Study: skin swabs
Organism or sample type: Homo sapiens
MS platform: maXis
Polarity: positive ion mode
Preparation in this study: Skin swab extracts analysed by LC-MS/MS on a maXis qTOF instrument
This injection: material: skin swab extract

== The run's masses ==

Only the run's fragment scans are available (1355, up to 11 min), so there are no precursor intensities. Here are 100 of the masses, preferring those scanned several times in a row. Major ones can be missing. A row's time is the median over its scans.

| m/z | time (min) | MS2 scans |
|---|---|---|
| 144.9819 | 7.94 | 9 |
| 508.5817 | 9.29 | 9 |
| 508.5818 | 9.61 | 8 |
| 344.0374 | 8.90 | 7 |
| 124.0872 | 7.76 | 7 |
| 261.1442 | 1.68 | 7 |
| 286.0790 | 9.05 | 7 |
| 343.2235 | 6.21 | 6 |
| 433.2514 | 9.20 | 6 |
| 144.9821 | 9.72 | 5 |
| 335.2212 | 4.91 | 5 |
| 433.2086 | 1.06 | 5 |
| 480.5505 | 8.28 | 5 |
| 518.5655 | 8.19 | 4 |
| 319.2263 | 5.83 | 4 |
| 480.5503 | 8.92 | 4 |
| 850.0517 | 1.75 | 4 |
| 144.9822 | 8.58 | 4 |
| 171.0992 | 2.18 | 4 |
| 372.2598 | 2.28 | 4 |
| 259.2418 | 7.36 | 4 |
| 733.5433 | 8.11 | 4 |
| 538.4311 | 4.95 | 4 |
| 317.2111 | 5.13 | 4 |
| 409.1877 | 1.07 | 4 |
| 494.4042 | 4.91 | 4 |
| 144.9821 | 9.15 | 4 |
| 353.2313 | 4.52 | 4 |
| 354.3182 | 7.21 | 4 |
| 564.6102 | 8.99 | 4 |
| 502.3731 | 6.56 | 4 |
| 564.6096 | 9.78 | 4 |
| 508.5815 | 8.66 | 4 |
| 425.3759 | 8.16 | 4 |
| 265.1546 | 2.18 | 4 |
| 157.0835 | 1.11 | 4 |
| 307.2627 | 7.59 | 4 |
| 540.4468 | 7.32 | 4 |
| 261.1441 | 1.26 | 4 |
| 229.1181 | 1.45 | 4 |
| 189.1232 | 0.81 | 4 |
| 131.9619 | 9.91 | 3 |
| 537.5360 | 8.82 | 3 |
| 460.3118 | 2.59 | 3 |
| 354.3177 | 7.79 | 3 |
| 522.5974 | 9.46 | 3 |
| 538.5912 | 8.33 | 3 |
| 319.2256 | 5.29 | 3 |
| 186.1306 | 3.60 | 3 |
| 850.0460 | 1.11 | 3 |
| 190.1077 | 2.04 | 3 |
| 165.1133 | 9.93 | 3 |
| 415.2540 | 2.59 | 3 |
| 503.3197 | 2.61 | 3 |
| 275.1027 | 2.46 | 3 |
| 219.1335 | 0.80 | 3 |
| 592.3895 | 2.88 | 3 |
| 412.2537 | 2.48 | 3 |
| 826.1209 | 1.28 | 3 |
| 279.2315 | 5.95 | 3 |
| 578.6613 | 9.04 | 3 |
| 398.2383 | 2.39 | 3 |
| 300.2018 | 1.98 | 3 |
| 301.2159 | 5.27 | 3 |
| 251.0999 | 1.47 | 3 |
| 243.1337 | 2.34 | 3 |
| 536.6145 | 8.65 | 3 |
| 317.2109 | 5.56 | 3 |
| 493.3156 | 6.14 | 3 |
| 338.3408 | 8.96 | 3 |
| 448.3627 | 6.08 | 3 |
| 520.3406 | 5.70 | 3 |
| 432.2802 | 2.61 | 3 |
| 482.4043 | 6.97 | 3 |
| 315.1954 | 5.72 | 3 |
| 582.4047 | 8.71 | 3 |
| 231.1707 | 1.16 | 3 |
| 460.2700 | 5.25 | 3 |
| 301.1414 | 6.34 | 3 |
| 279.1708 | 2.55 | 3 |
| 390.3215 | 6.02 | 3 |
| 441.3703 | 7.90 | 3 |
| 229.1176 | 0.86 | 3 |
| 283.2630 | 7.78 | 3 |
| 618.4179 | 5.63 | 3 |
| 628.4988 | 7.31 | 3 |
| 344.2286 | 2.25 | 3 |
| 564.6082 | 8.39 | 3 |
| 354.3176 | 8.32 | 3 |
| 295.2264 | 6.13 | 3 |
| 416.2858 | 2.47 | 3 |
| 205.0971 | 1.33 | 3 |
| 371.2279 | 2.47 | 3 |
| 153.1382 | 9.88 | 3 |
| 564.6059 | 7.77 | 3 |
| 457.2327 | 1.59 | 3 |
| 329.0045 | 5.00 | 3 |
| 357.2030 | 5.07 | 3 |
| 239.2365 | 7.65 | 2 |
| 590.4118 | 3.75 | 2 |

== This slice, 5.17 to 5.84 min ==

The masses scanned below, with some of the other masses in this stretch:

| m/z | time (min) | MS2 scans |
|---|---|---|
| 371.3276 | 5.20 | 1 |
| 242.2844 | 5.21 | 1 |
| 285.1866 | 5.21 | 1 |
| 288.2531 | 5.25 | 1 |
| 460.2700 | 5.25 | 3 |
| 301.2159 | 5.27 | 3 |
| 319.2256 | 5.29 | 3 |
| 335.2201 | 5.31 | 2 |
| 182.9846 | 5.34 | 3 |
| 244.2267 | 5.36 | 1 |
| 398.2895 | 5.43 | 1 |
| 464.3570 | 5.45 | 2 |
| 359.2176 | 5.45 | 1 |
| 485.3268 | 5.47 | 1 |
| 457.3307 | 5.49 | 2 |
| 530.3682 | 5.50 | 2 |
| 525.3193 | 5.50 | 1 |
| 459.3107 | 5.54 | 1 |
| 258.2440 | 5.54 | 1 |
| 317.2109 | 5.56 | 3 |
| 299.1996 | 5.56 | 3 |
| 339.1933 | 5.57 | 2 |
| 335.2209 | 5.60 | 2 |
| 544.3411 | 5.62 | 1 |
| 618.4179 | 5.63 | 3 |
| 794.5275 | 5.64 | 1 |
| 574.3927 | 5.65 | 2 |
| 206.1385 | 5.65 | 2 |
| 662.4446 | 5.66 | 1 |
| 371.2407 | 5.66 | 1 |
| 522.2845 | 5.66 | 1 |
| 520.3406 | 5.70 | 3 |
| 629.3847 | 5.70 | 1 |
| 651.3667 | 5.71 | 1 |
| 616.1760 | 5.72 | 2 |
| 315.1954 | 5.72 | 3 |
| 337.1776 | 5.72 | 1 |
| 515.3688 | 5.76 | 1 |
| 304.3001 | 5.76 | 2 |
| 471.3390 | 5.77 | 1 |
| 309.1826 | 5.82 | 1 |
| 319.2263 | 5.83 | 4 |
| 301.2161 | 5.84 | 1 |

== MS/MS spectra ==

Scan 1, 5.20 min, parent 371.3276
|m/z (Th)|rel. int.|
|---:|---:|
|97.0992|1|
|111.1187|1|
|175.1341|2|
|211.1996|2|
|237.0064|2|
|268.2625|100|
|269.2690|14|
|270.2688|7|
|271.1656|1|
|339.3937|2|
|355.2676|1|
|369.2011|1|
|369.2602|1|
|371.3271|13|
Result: Ion formula C21H43N2O3+; adduct and structure open. (p = 0.99).
Assigned peaks: 268.2625 C17H34NO+; 371.3271 C21H43N2O3+ (precursor)

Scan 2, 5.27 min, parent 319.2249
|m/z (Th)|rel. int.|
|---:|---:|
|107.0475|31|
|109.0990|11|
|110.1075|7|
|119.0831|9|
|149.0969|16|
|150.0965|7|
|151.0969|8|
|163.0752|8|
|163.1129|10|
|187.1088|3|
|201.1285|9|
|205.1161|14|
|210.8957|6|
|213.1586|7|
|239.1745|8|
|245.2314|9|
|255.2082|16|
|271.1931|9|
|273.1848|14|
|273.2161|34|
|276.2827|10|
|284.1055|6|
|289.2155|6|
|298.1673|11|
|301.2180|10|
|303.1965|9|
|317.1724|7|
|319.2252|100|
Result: Ion formula probably C20H31O3+.

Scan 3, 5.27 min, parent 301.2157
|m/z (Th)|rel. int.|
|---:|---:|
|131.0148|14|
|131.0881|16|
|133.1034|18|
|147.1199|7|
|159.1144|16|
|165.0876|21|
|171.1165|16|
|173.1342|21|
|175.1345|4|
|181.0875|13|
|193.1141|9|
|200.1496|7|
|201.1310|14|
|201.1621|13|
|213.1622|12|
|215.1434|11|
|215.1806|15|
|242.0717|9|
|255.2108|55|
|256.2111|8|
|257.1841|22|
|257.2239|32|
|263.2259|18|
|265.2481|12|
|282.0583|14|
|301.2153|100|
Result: Ion formula C20H29O2+; adduct and structure open.

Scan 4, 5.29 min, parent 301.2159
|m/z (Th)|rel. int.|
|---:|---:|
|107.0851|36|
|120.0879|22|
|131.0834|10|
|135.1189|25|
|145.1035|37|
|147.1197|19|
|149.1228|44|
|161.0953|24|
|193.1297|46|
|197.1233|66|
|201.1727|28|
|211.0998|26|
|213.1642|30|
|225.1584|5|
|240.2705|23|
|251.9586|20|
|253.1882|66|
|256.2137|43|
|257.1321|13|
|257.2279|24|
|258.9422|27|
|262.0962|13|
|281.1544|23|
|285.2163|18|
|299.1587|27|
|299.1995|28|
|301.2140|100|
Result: Ion formula C20H29O2+; adduct and structure open. This scan alone may not settle the call. Some main peaks are unassigned, so the spectrum may be mixed.

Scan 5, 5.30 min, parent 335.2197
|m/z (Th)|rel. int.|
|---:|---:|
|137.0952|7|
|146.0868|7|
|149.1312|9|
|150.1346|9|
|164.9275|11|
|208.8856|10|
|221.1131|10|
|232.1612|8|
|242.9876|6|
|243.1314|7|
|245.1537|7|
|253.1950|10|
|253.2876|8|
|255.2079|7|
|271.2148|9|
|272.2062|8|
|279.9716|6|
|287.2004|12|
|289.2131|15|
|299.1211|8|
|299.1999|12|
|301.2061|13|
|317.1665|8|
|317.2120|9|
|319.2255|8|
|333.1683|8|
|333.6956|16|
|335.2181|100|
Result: Ion formula probably C20H31O4+.

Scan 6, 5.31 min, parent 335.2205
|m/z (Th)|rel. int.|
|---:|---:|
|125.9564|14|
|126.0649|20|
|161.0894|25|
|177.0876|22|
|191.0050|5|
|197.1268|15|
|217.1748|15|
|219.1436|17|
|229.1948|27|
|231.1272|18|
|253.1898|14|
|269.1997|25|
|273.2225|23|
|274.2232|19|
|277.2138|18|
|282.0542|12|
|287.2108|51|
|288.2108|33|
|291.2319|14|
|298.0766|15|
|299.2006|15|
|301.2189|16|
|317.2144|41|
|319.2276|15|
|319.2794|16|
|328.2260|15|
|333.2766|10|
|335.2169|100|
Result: Mass differences fit 2 H2O to 299.2006, CO2 to 291.2319.

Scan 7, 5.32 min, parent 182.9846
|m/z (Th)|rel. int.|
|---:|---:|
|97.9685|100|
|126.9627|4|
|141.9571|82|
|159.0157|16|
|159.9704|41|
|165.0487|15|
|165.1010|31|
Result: Reads as iron adduct ion (FeC5H7N2O2+). This scan alone may not settle the call. (p = 0.66)

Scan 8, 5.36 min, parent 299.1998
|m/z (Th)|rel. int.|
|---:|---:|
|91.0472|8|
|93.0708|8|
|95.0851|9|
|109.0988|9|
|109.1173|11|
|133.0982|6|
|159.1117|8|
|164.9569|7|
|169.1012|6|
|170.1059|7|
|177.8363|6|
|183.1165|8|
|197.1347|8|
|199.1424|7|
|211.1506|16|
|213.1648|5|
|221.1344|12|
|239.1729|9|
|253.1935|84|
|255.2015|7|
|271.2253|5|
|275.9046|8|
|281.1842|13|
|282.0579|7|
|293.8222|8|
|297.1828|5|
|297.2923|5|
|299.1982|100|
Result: Ion C20H27O2+, likely [M+H]+ of C20H26O2; structure open. (p = 0.76).
Assigned peaks: 93.0708 C7H9+; 95.0851 C7H11+; 169.1012 C13H13+; 183.1165 C14H15+; 213.1648 C16H21+ (loss of C4H6O2); 221.1344 C17H17+; 253.1935 C19H25+ (loss of CH2O2); 299.1982 C20H27O2+ (precursor)

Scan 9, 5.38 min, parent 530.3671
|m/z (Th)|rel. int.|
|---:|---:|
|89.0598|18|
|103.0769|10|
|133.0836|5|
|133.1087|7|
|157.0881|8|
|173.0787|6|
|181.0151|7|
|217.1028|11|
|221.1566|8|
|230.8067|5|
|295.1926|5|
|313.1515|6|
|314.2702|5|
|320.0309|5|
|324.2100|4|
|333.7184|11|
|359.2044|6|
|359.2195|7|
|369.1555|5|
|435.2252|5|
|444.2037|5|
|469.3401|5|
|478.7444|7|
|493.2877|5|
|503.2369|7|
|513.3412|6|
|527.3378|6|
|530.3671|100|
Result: Mass differences fit NH3 to 513.3412. By mass alone: 103.0769 C5H11O2+, 89.0598 C4H9O2+.

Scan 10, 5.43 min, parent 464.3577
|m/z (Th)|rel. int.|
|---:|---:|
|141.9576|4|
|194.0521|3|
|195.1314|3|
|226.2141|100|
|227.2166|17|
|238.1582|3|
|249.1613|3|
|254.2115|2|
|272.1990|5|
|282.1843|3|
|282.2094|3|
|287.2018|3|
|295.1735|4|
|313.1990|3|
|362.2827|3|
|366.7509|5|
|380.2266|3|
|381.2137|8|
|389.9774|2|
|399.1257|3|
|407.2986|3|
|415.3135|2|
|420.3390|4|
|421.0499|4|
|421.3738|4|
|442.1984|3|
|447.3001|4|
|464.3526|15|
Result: Ion formula probably C24H50NO7+. This scan alone may not settle the call. (p = 0.75).
Assigned peaks: 226.2141 C14H28NO+; 464.3526 C24H50NO7+ (precursor)

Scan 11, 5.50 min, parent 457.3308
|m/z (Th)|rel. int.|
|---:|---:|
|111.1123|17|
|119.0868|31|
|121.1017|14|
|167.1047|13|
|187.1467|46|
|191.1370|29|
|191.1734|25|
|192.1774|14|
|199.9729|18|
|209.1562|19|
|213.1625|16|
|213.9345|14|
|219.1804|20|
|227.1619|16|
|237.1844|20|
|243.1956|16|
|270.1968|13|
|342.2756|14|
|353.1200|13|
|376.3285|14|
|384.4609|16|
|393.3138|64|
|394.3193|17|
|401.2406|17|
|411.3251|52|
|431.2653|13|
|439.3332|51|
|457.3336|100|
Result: Ion formula probably C29H45O4+.

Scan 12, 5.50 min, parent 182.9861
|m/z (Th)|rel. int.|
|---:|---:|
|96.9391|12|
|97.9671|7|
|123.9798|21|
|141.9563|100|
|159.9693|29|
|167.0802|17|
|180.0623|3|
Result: Reads as inorganic or metal-containing ion. This scan alone may not settle the call. (p = 0.77)

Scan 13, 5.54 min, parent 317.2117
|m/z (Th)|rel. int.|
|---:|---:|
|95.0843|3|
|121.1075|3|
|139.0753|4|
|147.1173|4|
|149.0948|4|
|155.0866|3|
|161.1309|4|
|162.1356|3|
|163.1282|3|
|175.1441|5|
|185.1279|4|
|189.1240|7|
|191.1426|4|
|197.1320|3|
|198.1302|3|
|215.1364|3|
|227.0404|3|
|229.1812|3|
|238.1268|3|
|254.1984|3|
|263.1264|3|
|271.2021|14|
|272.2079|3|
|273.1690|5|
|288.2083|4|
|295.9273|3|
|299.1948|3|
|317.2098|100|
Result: Ion formula probably C20H29O3+.

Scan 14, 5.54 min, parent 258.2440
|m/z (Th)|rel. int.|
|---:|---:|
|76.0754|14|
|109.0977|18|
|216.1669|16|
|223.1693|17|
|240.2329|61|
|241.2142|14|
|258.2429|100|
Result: Ion C15H32NO2+, likely [M+H]+ of C15H31NO2; structure open. (p = 0.96).
Chance of each structure for C15H31NO2 [M+H]+: 0.30 N-(3-hydroxypropyl)dodecanamide, CCCCCCCCCCCC(=O)NCCCO; 0.06 Lauric isopropanolamide, CCCCCCCCCCCC(=O)NCC(C)O; 0.64 none of these
Assigned peaks: 76.0754 C3H10NO+; 240.2329 C15H30NO+ (loss of H2O); 241.2142 C15H29O2+ (loss of NH3); 258.2429 C15H32NO2+ (precursor)

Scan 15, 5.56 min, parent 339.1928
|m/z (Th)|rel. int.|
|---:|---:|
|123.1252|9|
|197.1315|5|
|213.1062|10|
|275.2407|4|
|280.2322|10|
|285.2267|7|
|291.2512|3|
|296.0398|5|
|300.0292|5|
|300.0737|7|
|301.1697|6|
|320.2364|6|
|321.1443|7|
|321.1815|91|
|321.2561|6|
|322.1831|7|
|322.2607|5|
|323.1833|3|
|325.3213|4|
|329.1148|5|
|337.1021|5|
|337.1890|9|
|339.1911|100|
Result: Ion C20H28NaO3+, likely [M+Na]+ of C20H28O3; structure open. This scan alone may not settle the call. (p = 0.82).
Chance of each structure for C20H28O3 [M+Na]+: 0.16 CC(C)(O)c1ccc2c(c1)CCC1C(C)(C(=O)O)CCCC21C; 0.08 CC(C)c1ccc2c(c1)C(O)CC1C(C)(C(=O)O)CCCC21C; 0.76 none of these
Assigned peaks: 321.1815 C20H26NaO2+ (loss of H2O); 339.1911 C20H28NaO3+ (precursor)

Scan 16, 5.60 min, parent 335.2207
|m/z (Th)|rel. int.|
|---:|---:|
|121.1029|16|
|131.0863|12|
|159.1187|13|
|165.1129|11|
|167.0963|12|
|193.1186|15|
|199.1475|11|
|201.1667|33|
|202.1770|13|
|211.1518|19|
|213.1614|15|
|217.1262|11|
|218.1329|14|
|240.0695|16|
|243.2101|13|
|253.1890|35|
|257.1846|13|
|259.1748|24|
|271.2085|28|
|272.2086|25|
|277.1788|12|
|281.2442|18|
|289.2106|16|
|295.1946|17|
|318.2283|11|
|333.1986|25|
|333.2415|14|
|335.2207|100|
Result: Ion formula probably C20H31O4+. Some main peaks are unassigned, so the spectrum may be mixed.

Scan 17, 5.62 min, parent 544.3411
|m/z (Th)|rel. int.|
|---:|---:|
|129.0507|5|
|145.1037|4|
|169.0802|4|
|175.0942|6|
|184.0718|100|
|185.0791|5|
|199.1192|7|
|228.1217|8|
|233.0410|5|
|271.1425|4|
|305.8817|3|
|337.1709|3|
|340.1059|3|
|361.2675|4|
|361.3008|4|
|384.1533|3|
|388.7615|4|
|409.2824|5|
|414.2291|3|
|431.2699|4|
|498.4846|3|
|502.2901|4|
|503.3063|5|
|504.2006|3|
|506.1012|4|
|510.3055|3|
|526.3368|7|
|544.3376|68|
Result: Ion C28H51NO7P+, likely [M+H]+ of C28H50NO7P; structure open. (p = 0.83).
Assigned peaks: 175.0942 C8H15O4+; 184.0718 C5H15NO4P+; 185.0791 C9H13O4+; 228.1217 C11H18NO4+; 271.1425 C14H24O3P+; 544.3376 C28H51NO7P+ (precursor)

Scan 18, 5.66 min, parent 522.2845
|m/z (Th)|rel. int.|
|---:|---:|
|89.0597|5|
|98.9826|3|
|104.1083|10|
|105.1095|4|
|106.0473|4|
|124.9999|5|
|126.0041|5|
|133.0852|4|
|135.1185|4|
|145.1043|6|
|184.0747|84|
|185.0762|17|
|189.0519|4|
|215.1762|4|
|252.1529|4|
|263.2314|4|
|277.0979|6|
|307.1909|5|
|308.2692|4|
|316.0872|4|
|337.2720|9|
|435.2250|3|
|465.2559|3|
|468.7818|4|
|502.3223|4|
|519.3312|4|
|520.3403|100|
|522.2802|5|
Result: By mass alone: 104.1083 C5H14NO+, 89.0597 C4H9O2+.

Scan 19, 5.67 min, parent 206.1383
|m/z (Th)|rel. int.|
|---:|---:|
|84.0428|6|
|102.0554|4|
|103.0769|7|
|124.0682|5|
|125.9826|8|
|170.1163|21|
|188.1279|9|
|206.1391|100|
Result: Tentatively Dexpanthenol, CC(C)(CO)C(O)C(=O)NCCCO or a related isomer (C9H19NO4, [M+H]+). (p = 0.58).
Chance of each structure for C9H19NO4 [M+H]+: 0.21 Dexpanthenol, CC(C)(CO)C(O)C(=O)NCCCO; 0.79 none of these
Assigned peaks: 84.0428 C4H6NO+; 102.0554 C4H8NO2+; 103.0769 C5H11O2+; 170.1163 C9H16NO2+ (loss of 2 H2O); 188.1279 C9H18NO3+ (loss of H2O); 206.1391 C9H20NO4+ (precursor)

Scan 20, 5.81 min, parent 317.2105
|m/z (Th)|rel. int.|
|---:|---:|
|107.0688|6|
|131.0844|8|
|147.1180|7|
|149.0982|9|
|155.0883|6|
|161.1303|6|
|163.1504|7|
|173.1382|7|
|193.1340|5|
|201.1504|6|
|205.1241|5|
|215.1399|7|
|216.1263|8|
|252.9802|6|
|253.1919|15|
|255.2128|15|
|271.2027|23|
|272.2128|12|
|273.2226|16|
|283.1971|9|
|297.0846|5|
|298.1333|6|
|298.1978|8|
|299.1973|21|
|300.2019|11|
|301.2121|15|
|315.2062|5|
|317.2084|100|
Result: This mass peaks at the same time as that of scan 15, and the two masses fit one molecule, C20H28O3, as [M+Na]+ there and [M+H]+ here. The ion is then C20H29O3+.

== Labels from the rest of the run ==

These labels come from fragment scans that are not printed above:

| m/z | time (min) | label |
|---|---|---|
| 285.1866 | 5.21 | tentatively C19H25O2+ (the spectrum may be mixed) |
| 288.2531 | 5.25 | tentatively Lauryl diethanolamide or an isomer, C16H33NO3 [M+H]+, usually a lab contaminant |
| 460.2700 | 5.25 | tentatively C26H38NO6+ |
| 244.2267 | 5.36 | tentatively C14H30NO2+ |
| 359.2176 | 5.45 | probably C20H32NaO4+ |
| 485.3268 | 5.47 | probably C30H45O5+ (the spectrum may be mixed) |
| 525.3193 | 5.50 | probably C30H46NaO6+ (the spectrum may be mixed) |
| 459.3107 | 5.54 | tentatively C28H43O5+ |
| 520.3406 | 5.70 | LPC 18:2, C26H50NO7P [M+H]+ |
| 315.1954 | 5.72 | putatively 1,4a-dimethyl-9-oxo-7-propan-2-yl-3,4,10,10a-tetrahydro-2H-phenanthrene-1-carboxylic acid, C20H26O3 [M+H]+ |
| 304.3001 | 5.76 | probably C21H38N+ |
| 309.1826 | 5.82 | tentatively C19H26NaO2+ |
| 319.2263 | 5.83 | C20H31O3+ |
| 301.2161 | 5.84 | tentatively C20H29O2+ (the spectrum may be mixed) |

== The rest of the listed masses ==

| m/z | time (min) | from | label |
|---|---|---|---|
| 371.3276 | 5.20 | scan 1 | C21H43N2O3+ |
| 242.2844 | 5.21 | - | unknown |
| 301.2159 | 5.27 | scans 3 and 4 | probably C20H29O2+ |
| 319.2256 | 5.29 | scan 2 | tentatively C20H31O3+ |
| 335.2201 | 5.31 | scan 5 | tentatively C20H31O4+ |
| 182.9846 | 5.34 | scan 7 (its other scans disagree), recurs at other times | probably an iron adduct ion (perhaps background, or a peak's tail) |
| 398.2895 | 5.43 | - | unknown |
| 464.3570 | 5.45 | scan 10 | tentatively C24H50NO7+ |
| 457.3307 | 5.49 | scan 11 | tentatively C29H45O4+ |
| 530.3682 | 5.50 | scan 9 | unknown |
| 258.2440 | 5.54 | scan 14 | probably C15H31NO2 [M+H]+ |
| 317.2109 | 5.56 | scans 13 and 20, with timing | probably [M+H]+ of the molecule that gives 339.1933 (C20H28O3) |
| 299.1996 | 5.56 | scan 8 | probably C20H26O2 [M+H]+ |
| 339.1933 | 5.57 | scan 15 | probably C20H28O3 [M+Na]+ |
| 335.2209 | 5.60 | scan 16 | tentatively C20H31O4+ (the spectrum may be mixed) |
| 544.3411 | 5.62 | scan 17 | probably C28H50NO7P [M+H]+ |
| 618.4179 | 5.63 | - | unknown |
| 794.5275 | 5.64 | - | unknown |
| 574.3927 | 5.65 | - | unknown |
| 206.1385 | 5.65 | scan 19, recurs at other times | tentatively Dexpanthenol or an isomer, C9H19NO4 [M+H]+ (perhaps background, or a peak's tail) |
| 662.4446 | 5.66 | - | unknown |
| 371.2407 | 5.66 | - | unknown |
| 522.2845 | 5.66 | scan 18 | unknown |
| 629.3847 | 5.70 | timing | probably [2M+H]+ of the molecule that gives 315.1954 (C20H26O3) |
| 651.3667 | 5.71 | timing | probably [2M+Na]+ of the molecule that gives 315.1954 (C20H26O3) |
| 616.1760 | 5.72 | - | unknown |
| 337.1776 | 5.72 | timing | probably [M+Na]+ of the molecule that gives 315.1954 (C20H26O3) |
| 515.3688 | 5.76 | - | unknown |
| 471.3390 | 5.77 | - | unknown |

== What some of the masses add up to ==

- At 5.57 min, 2 masses probably come from one molecule, C20H28O3: 339.1933 [M+Na]+ and 317.2109 [M+H]+.
- At 5.72 min, 4 masses probably come from one molecule, putatively 1,4a-dimethyl-9-oxo-7-propan-2-yl-3,4,10,10a-tetrahydro-2H-phenanthrene-1-carboxylic acid (C20H26O3): 315.1954 [M+H]+, 337.1776 [M+Na]+, 629.3847 [2M+H]+ and 651.3667 [2M+Na]+.